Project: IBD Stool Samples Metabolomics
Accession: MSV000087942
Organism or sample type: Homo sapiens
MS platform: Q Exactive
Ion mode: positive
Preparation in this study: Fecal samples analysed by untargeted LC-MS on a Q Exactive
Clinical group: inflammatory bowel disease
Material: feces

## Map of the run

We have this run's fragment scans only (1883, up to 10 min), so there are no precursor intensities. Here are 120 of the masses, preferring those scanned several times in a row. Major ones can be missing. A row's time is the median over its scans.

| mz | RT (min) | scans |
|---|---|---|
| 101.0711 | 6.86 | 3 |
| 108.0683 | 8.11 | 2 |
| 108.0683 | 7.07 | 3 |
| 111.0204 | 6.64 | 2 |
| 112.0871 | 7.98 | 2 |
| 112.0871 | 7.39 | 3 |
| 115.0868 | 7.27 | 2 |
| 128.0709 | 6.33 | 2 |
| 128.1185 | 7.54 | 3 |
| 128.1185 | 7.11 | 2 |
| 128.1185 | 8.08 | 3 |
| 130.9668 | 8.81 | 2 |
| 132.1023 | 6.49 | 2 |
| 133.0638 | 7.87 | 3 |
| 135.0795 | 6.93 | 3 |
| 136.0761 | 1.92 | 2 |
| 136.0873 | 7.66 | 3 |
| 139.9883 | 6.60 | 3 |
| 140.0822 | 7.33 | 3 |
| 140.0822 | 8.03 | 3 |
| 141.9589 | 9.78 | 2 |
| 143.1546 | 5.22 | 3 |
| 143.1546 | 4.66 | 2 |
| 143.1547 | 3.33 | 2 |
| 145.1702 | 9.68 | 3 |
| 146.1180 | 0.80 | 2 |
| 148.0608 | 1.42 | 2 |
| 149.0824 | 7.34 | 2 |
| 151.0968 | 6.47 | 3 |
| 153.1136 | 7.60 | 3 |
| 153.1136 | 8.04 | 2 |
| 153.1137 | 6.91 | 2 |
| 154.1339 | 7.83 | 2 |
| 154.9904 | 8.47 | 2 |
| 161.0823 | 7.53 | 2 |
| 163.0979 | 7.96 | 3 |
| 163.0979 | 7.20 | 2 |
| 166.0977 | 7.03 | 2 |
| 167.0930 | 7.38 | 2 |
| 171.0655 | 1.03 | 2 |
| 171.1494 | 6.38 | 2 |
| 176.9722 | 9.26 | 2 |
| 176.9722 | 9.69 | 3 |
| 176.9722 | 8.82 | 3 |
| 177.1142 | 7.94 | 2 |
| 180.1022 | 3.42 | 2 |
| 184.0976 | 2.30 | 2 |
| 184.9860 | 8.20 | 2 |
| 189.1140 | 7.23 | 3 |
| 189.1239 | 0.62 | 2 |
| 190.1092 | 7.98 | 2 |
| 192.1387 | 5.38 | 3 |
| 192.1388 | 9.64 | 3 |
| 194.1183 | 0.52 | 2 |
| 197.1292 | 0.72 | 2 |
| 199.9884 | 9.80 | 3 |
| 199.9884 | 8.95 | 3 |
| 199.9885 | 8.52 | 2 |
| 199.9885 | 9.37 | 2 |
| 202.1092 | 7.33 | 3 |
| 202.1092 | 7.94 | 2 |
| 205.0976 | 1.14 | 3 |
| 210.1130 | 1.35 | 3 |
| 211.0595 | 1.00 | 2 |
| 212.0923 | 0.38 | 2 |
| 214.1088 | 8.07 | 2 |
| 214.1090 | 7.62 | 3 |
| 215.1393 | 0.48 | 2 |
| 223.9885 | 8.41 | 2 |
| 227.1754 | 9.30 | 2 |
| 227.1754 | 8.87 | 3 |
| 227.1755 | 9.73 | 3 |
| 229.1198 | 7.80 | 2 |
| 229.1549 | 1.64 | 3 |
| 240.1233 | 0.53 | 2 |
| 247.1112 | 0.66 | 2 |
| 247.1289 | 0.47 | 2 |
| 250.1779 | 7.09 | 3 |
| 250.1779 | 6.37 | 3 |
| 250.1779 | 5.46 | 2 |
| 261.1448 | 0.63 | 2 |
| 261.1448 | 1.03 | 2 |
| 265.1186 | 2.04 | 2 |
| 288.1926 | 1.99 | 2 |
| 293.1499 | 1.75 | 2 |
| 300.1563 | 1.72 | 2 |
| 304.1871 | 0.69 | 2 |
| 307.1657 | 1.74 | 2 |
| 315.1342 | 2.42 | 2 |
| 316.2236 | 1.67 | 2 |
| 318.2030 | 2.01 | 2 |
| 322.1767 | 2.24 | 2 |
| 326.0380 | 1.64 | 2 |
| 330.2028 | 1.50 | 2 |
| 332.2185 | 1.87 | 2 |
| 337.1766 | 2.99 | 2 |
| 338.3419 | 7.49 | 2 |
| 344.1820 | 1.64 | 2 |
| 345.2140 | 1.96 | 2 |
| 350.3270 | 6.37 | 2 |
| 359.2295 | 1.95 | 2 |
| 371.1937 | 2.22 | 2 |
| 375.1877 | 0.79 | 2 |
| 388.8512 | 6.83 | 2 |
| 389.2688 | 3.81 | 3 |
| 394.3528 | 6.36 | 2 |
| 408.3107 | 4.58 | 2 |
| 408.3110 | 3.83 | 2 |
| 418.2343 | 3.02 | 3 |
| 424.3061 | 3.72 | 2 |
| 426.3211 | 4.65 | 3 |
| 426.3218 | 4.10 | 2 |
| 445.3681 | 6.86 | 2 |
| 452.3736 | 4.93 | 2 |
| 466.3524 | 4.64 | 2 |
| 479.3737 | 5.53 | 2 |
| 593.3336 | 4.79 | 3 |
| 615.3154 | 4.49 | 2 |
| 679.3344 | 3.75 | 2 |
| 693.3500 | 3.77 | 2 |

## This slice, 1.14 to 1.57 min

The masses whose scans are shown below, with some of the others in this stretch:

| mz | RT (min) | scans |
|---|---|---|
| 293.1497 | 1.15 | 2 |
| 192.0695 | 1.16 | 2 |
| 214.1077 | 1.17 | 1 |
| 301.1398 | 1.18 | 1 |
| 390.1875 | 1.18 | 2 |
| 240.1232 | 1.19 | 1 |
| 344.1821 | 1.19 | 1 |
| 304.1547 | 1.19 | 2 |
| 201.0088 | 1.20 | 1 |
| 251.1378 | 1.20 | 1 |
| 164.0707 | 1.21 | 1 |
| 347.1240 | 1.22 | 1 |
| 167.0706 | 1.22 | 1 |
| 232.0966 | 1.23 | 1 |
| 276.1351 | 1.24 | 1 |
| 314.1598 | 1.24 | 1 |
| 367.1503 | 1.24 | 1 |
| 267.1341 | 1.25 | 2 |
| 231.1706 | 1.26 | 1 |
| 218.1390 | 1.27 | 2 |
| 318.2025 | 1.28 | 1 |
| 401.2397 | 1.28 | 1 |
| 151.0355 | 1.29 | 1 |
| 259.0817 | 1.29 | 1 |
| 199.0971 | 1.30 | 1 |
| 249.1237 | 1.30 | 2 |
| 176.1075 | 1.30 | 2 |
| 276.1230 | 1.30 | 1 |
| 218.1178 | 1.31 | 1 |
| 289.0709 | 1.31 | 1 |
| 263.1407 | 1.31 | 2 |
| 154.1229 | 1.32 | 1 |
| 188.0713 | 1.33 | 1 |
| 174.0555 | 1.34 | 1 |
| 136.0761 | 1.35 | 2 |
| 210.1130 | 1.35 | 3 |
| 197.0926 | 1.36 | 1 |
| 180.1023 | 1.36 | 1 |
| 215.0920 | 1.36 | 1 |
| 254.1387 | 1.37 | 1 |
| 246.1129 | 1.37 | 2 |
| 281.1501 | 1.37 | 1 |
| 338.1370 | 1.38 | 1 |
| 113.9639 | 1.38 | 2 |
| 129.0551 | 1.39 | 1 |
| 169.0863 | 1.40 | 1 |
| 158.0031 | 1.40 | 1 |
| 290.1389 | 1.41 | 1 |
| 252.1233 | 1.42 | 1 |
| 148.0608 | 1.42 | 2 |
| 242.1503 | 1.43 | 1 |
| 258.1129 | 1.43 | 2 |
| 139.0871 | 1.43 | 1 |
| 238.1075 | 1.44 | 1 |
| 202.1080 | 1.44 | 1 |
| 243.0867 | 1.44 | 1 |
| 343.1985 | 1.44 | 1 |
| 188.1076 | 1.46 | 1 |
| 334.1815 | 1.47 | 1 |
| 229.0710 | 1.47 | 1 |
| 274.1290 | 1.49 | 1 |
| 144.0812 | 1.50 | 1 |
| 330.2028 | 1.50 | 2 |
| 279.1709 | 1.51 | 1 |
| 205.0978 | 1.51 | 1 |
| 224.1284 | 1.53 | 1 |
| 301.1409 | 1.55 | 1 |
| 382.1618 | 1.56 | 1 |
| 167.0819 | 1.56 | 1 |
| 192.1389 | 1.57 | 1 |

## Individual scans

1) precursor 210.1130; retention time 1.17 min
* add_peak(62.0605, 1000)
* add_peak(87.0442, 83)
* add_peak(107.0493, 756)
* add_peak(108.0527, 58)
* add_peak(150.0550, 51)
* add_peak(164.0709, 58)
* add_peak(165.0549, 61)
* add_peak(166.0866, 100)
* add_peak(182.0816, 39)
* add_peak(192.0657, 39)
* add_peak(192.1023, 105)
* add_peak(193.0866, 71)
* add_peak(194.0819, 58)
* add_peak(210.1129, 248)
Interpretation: The ion is C11H16NO3+. (p = 0.99).
Structure candidates for C11H15NO3 [M+H]+, most likely first: NCCOC(=O)CCc1ccccc1O: 0.06; N-(2-hydroxyethyl)-3-(4-hydroxyphenyl)propanamide, O=C(CCc1ccc(O)cc1)NCCO: 0.05; N-(2-hydroxyethyl)-3-(2-hydroxyphenyl)propanamide, O=C(CCc1ccccc1O)NCCO: 0.04; not listed: 0.85

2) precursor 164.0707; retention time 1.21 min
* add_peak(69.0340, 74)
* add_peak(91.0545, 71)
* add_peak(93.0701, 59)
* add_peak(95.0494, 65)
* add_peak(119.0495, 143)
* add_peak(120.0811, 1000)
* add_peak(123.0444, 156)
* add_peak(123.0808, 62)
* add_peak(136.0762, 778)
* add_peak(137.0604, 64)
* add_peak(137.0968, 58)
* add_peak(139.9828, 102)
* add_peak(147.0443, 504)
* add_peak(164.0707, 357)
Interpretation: The ion is C9H10NO2+. (p = 1.00)

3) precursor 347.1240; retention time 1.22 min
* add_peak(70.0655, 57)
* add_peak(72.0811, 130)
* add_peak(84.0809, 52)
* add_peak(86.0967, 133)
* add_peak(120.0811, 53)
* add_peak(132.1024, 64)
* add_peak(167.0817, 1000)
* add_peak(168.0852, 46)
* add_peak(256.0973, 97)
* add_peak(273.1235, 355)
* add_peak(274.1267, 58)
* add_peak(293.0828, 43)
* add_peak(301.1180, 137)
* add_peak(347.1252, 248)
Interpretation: Fragment formulas: 301.1180 C16H17N2O4+, 273.1235 C15H17N2O3+, 256.0973 C15H14NO3+, 167.0817 C8H11N2O2+, 86.0967 C5H12N+, 72.0811 C4H10N+. C17H19N2O6+; most likely C17H18N2O6 as [M+H]+. No structure assigned. (p = 0.91)

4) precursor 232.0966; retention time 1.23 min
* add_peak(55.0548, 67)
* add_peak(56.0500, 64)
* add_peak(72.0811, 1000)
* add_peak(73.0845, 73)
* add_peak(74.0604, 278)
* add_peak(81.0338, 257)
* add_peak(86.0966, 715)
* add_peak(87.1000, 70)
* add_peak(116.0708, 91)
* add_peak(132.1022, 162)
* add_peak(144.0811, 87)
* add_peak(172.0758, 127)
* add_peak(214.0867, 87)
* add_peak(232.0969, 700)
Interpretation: Neutral losses: C2H4O2 to 172.0758. Tentative composition C13H14NO3+. The call may need more than this one scan.

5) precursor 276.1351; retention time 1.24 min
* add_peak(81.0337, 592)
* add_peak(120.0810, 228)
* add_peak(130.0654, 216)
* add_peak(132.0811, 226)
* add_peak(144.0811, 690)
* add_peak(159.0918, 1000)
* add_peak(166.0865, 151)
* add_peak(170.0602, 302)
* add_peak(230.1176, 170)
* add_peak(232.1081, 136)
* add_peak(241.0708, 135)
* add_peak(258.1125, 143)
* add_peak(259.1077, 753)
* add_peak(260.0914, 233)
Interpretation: C14H18N3O3+; most likely C14H17N3O3 as [M+H]+. No structure assigned. (p = 0.93).
Structure candidates for C14H17N3O3 [M+H]+, most likely first: tryptophylalanine, CC(NC(=O)C(N)Cc1c[nH]c2ccccc12)C(=O)O: 0.58; Alanyl-tryptophan, CC(N)C(=O)NC(Cc1c[nH]c2ccccc12)C(=O)O: 0.04; not listed: 0.38

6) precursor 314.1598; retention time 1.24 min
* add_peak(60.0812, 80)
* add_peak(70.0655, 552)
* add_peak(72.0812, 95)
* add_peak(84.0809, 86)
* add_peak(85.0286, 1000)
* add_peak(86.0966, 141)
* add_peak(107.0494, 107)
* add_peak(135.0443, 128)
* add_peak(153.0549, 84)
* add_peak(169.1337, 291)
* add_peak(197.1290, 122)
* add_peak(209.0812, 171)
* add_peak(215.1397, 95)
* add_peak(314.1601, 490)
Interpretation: Tentative composition C15H24NO6+. Another ion of the same compound would help confirm this. (p = 0.74)

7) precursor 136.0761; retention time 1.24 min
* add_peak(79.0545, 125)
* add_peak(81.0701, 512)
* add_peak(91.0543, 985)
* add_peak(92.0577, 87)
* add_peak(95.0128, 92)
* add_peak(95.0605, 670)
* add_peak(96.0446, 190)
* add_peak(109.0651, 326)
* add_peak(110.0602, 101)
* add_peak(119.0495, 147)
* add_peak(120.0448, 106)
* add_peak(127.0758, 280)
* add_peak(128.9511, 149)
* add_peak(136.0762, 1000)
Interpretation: Assigned ions: 91.0543 C7H7+, 81.0701 C6H9+. The ion is C8H10NO+. May be an in-source fragment. (p = 1.00)

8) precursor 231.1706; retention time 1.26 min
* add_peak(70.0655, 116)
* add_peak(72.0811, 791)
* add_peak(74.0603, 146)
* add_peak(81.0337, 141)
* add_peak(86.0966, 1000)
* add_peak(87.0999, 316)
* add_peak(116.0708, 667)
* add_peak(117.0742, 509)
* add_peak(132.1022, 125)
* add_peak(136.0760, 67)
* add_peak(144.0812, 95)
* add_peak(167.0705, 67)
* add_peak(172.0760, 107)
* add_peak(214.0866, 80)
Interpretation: C11H23N2O3+; most likely C11H22N2O3 as [M+H]+. No structure assigned. (p = 0.95)

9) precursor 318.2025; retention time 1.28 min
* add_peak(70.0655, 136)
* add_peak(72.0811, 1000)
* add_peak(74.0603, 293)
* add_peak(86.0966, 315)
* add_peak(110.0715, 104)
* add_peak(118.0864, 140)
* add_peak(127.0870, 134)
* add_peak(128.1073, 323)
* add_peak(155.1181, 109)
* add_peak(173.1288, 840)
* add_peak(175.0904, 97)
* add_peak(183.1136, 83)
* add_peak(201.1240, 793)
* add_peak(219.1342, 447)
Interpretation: C14H28N3O5+; most likely C14H27N3O5 as [M+H]+. No structure assigned. (p = 0.98).
Structure candidates for C14H27N3O5 [M+H]+, most likely first: Val-Thr-Val, CC(C)C(N)C(=O)NC(C(=O)NC(C(=O)O)C(C)C)C(C)O: 0.49; not listed: 0.51

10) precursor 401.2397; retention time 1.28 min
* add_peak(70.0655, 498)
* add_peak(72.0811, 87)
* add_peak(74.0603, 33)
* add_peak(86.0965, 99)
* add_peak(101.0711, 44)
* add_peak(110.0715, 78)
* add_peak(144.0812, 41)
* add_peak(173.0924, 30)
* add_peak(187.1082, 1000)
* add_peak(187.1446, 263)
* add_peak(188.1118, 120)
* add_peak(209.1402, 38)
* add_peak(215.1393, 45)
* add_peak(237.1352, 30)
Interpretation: Peaks explained: 187.1082 C8H15N2O3+, 70.0655 C4H8N+. C18H33N4O6+; most likely C18H32N4O6 as [M+H]+. No structure assigned. (p = 0.99).
Structure candidates for C18H32N4O6 [M+H]+, most likely first: CCC(C)C(NC(=O)C(N)C(C)O)C(=O)N1CCCC1C(=O)NC(C)C(=O)O (in silico): 0.08; CC(C)CC(NC(=O)C(N)C(C)O)C(=O)N1CCCC1C(=O)NC(C)C(=O)O (in silico): 0.06; not listed: 0.86

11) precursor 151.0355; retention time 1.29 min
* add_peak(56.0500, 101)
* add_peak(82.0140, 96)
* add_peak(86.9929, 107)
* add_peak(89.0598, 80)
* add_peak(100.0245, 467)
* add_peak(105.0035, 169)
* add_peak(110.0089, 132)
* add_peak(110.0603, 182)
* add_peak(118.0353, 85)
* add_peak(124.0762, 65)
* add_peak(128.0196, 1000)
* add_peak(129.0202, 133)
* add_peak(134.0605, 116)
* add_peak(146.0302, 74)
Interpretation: Reads as magnesium adduct ion (MgC5H7N2O2+). (p = 0.79)

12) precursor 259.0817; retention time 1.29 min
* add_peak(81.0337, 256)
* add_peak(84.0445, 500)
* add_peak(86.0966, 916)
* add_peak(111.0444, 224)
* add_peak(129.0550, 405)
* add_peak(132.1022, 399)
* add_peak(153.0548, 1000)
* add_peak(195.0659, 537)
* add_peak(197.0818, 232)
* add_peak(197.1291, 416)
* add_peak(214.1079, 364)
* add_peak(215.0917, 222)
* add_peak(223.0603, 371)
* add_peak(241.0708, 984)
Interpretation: Neutral losses: H2O to 241.0708, 2 H2O to 223.0603, CO2 to 215.0917, CH2O2 + H2O to 195.0659. Low-mass fragments fit 153.0548 C8H9O3+, 129.0550 C6H9O3+, 111.0444 C6H7O2+, 84.0445 C4H6NO+, 81.0337 C5H5O+. Formula: undetermined. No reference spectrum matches.

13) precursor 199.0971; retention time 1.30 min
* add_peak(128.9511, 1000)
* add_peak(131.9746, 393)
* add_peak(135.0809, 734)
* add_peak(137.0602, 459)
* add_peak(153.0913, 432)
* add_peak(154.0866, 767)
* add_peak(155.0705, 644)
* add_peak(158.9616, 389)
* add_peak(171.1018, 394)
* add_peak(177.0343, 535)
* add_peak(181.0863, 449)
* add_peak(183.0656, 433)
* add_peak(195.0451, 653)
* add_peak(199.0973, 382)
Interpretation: Neutral losses: H2O to 181.0863, CO to 171.1018, CH2O2 to 153.0913, CH2O2 + H2O to 135.0809. Low-mass fragments fit 171.1018 C9H15O3+, 155.0705 C8H11O3+, 154.0866 C8H12NO2+, 137.0602 C8H9O2+, 135.0809 C9H11O+. Formula: undetermined. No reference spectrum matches.

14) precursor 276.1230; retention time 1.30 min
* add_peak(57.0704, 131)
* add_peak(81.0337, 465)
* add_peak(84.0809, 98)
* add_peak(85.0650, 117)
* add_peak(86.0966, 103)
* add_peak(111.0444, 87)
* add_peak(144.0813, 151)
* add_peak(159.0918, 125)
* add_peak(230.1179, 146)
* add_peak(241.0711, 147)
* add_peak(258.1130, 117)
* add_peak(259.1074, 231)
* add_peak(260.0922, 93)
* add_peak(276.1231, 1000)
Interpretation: Neutral losses: H2O to 258.1130, CH2O2 to 230.1179, C5H8O4 to 144.0813. Tentative composition C15H18NO4+. (p = 0.82)

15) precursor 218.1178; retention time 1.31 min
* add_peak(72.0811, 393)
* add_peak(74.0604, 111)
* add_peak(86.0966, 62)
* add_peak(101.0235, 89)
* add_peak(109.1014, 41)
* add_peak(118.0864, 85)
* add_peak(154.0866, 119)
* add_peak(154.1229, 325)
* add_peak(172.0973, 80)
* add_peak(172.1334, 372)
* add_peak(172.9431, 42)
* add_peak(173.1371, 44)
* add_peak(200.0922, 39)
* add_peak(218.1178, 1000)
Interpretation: Tentative composition C13H16NO2+. This scan alone may not settle the call.

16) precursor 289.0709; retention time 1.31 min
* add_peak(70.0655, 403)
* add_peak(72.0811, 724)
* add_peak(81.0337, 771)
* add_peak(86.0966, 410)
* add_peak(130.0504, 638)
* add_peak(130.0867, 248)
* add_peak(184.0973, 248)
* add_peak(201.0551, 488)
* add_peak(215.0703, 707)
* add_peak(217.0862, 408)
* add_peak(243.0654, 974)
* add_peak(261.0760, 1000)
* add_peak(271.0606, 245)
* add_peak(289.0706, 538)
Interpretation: Neutral losses: H2O to 271.0606, CO to 261.0760, CH2O2 to 243.0654, C2H2O3 to 215.0703. Low-mass fragments fit 130.0504 C5H8NO3+, 86.0966 C5H12N+, 81.0337 C5H5O+, 72.0811 C4H10N+, 70.0655 C4H8N+. Formula: undetermined. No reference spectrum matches.

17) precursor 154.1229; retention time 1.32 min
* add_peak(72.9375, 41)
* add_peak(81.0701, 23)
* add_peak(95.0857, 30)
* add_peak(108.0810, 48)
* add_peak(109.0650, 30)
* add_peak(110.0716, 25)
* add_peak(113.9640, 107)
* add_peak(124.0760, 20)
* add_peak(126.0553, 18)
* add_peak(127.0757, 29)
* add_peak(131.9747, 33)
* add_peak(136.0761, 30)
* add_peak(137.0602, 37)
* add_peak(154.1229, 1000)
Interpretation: Neutral losses: C2H7N to 109.0650, C2H6O to 108.0810. The ion is C9H16NO+.

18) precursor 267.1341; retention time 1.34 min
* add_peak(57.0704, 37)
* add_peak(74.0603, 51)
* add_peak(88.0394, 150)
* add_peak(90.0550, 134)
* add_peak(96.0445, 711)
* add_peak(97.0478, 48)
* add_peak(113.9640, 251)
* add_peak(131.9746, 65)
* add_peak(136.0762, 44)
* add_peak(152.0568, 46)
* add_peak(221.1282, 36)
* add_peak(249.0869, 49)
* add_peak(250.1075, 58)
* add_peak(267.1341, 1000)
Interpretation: C13H19N2O4+; most likely C13H18N2O4 as [M+H]+. No structure assigned. This scan alone may not settle the call. (p = 0.77)

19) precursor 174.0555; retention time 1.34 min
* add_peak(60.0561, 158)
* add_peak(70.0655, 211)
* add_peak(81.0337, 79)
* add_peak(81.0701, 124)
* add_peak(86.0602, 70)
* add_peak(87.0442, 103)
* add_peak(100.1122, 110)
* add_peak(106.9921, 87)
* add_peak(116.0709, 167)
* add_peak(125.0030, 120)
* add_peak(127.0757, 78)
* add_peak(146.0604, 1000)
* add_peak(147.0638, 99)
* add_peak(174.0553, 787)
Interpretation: Neutral losses: CO to 146.0604. Tentative composition C10H8NO2+. This scan alone may not settle the call. (p = 0.78).
Structure candidates for C10H7NO2 [M+H]+, most likely first: 2-quinolinecarboxylic acid, O=C(O)c1ccc2ccccc2n1: 0.17; not listed: 0.83

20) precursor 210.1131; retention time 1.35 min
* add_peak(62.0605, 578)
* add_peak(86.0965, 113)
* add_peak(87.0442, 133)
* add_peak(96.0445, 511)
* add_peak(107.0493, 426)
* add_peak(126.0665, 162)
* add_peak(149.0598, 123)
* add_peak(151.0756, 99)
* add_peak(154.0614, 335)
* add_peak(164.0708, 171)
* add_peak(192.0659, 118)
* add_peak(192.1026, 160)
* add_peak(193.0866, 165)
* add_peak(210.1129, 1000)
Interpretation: Assigned product ions: 107.0493 C7H7O+, 96.0445 C5H6NO+, 62.0605 C2H8NO+. C11H16NO3+; most likely C11H15NO3 as [M+H]+. No structure assigned. (p = 0.92).
Structure candidates for C11H15NO3 [M+H]+, most likely first: N-(2-hydroxyethyl)-3-(4-hydroxyphenyl)propanamide, O=C(CCc1ccc(O)cc1)NCCO: 0.18; NCCOC(=O)CCc1ccccc1O: 0.11; NCCOC(=O)CCc1ccc(O)cc1 (in silico): 0.09; not listed: 0.62

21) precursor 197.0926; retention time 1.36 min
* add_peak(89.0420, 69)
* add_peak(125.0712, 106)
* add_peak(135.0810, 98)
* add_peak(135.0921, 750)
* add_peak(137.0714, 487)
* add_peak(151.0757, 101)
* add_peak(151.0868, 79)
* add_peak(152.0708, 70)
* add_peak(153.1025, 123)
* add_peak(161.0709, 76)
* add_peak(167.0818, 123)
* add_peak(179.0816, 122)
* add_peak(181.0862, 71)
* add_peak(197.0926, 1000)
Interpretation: The ion is C9H13N2O3+. (p = 0.97)

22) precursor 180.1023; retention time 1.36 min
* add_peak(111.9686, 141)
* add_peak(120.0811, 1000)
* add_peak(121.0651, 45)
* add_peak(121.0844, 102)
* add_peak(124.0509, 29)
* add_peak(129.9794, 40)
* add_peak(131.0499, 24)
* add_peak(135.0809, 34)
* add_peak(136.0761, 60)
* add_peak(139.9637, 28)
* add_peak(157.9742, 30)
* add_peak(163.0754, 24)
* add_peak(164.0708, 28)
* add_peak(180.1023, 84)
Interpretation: Methyl l-phenylalaninate, COC(=O)C(N)Cc1ccccc1; C10H13NO2, [M+H]+. No standard was run. (p = 0.97).
Structure candidates for C10H13NO2 [M+H]+, most likely first: Methyl l-phenylalaninate, COC(=O)C(N)Cc1ccccc1: 0.97; not listed: 0.03

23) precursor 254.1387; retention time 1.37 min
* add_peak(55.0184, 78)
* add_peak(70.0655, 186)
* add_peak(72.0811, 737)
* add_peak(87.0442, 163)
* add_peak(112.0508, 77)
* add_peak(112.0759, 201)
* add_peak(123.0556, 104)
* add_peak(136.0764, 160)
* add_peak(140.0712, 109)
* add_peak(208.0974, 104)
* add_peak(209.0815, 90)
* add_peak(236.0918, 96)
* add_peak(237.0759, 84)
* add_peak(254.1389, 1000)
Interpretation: C13H20NO4+; most likely C13H19NO4 as [M+H]+. No structure assigned. (p = 0.74)

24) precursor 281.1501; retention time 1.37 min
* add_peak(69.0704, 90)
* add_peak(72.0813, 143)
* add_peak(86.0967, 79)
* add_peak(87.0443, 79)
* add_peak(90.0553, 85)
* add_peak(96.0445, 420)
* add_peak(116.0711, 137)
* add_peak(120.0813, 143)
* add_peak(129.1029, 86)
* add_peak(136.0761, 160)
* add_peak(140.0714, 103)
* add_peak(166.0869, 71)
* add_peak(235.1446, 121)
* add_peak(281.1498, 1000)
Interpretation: Tentative composition C14H21N2O4+. (p = 0.57)

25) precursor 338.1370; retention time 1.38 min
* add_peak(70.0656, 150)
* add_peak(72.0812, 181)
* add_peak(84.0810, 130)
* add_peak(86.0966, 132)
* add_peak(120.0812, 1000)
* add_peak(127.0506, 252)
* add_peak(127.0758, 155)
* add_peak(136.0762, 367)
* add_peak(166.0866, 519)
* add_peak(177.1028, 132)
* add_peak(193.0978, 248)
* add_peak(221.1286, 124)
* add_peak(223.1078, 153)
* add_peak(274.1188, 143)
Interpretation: Low-mass fragments fit 136.0762 C8H10NO+, 127.0758 C7H11O2+, 127.0506 C5H7N2O2+, 120.0812 C8H10N+, 72.0812 C4H10N+. Formula: undetermined. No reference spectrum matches.

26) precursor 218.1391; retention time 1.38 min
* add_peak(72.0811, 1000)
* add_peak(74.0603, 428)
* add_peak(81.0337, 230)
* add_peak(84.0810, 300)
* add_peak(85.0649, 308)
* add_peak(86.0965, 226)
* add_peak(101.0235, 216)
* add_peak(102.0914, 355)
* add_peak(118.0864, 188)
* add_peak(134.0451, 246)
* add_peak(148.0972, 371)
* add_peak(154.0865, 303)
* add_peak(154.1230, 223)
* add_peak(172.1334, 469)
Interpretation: The ion is C10H20NO4+. (p = 1.00)

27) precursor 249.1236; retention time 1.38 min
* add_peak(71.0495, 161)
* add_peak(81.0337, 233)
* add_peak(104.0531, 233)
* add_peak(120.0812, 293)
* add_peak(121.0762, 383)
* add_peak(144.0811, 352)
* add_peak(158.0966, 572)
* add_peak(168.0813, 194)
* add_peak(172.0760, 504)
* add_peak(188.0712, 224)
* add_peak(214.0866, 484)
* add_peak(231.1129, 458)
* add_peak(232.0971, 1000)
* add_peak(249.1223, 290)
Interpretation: Assigned product ions: 232.0971 C13H14NO3+, 158.0966 C11H12N+. The ion is C13H17N2O3+. (p = 0.94).
Structure candidates for C13H16N2O3 [M+H]+, most likely first: 2-amino-3-[2-(2-hydroxyethyl)-1H-indol-3-yl]propanoic acid, NC(Cc1c(CCO)[nH]c2ccccc12)C(=O)O: 0.19; not listed: 0.81

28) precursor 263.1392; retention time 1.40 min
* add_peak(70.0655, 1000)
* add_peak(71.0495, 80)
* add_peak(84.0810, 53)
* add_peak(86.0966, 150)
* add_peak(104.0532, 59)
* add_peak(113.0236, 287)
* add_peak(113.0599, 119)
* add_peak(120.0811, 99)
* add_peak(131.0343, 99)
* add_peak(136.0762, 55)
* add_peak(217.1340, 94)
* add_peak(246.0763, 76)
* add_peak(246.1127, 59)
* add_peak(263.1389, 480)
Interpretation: The ion is C14H19N2O3+. (p = 0.99)

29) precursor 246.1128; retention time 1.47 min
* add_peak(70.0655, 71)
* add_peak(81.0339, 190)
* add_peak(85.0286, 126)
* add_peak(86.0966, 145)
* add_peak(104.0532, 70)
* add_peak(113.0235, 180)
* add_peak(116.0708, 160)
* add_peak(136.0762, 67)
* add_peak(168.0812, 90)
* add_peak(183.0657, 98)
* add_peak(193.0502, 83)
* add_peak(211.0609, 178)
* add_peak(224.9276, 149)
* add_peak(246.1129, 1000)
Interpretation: Tentative composition C14H16NO3+. (p = 0.80)

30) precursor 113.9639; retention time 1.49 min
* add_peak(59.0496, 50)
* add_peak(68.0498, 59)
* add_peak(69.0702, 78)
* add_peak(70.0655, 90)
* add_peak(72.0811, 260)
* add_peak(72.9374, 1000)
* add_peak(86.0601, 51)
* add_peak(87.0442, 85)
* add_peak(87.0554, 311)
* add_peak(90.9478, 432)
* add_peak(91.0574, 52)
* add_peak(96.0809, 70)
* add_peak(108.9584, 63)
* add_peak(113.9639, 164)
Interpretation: Reads as iron adduct ion (FeC2H4NO+). (p = 0.97)

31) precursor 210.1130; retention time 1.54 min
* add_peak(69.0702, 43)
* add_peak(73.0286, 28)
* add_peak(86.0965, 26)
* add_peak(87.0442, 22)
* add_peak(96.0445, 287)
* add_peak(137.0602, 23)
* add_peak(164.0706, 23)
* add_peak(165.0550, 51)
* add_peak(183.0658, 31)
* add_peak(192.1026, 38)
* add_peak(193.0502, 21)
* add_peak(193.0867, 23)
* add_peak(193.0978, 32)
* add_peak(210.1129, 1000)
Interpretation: Tentative composition C11H16NO3+. (p = 0.68).
Structure candidates for C11H15NO3 [M+H]+, most likely first: 6-(4-oxo-1-pyridinyl)hexanoic acid, O=C(O)CCCCCn1ccc(=O)cc1: 0.11; 2-(3-hydroxypyridin-1-ium-1-yl)-4-methylpentanoate, CC(C)CC(C(=O)[O-])[n+]1cccc(O)c1: 0.09; not listed: 0.80

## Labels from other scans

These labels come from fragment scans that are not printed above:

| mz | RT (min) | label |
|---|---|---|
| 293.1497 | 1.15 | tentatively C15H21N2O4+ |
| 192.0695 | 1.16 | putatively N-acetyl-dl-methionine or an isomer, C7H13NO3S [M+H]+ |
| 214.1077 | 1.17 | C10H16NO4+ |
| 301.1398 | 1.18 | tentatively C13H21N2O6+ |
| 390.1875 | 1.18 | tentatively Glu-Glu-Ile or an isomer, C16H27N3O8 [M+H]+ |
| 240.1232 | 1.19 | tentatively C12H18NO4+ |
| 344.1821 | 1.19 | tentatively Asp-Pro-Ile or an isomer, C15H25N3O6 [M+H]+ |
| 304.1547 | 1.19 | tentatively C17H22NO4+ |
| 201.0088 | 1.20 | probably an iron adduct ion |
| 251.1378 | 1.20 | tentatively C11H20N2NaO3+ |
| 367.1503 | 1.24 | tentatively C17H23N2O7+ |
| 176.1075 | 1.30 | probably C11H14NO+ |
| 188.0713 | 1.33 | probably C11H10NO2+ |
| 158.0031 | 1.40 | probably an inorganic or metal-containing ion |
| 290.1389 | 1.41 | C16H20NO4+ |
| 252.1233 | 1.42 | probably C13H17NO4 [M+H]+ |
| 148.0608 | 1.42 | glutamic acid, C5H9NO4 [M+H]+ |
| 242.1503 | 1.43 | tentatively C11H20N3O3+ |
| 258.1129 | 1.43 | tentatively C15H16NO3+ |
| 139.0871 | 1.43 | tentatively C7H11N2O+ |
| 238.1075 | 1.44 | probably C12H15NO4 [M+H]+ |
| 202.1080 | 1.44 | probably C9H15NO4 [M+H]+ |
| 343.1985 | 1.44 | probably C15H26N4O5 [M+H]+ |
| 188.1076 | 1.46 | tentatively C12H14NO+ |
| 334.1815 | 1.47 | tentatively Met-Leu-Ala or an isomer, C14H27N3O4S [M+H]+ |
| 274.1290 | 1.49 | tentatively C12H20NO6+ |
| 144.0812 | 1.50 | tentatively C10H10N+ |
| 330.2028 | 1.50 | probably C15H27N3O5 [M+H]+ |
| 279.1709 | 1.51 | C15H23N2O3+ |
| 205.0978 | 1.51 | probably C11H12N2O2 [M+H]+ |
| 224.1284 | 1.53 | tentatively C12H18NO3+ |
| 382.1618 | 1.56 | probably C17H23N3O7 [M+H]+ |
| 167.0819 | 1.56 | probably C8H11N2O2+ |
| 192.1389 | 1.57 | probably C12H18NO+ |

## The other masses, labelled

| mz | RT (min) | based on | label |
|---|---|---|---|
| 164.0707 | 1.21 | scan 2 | C9H10NO2+ |
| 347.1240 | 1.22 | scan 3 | probably C17H18N2O6 [M+H]+ |
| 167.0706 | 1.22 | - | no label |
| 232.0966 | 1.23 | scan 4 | tentatively C13H14NO3+ |
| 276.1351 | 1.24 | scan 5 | probably C14H17N3O3 [M+H]+ |
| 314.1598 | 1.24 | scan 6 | tentatively C15H24NO6+ |
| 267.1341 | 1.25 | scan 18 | probably C13H18N2O4 [M+H]+ |
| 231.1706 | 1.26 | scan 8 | probably C11H22N2O3 [M+H]+ |
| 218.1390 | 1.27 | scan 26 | C10H20NO4+ |
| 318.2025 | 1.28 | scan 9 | probably C14H27N3O5 [M+H]+ |
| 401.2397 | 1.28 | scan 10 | probably C18H32N4O6 [M+H]+ |
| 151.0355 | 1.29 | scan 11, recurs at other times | probably a magnesium adduct ion (perhaps background, or a peak's tail) |
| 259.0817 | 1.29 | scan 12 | no label |
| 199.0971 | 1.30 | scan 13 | no label |
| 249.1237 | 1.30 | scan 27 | C13H17N2O3+ |
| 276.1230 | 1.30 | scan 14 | tentatively C15H18NO4+ |
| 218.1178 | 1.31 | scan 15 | tentatively C13H16NO2+ |
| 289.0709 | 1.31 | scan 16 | no label |
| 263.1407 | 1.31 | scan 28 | C14H19N2O3+ |
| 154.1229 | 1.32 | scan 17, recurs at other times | probably C9H16NO+ (perhaps background, or a peak's tail) |
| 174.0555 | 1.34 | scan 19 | tentatively C10H8NO2+ |
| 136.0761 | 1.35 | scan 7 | C8H10NO+ |
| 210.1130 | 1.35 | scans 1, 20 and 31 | probably C11H15NO3 [M+H]+ |
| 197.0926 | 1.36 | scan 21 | C9H13N2O3+ |
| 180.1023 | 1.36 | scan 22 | Methyl l-phenylalaninate, C10H13NO2 [M+H]+ |
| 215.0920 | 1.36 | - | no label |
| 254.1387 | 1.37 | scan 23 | probably C13H19NO4 [M+H]+ |
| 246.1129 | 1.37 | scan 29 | tentatively C14H16NO3+ |
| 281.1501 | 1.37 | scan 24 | tentatively C14H21N2O4+ |
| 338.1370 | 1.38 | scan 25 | no label |
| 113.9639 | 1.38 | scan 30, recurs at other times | probably an iron adduct ion (perhaps background, or a peak's tail) |
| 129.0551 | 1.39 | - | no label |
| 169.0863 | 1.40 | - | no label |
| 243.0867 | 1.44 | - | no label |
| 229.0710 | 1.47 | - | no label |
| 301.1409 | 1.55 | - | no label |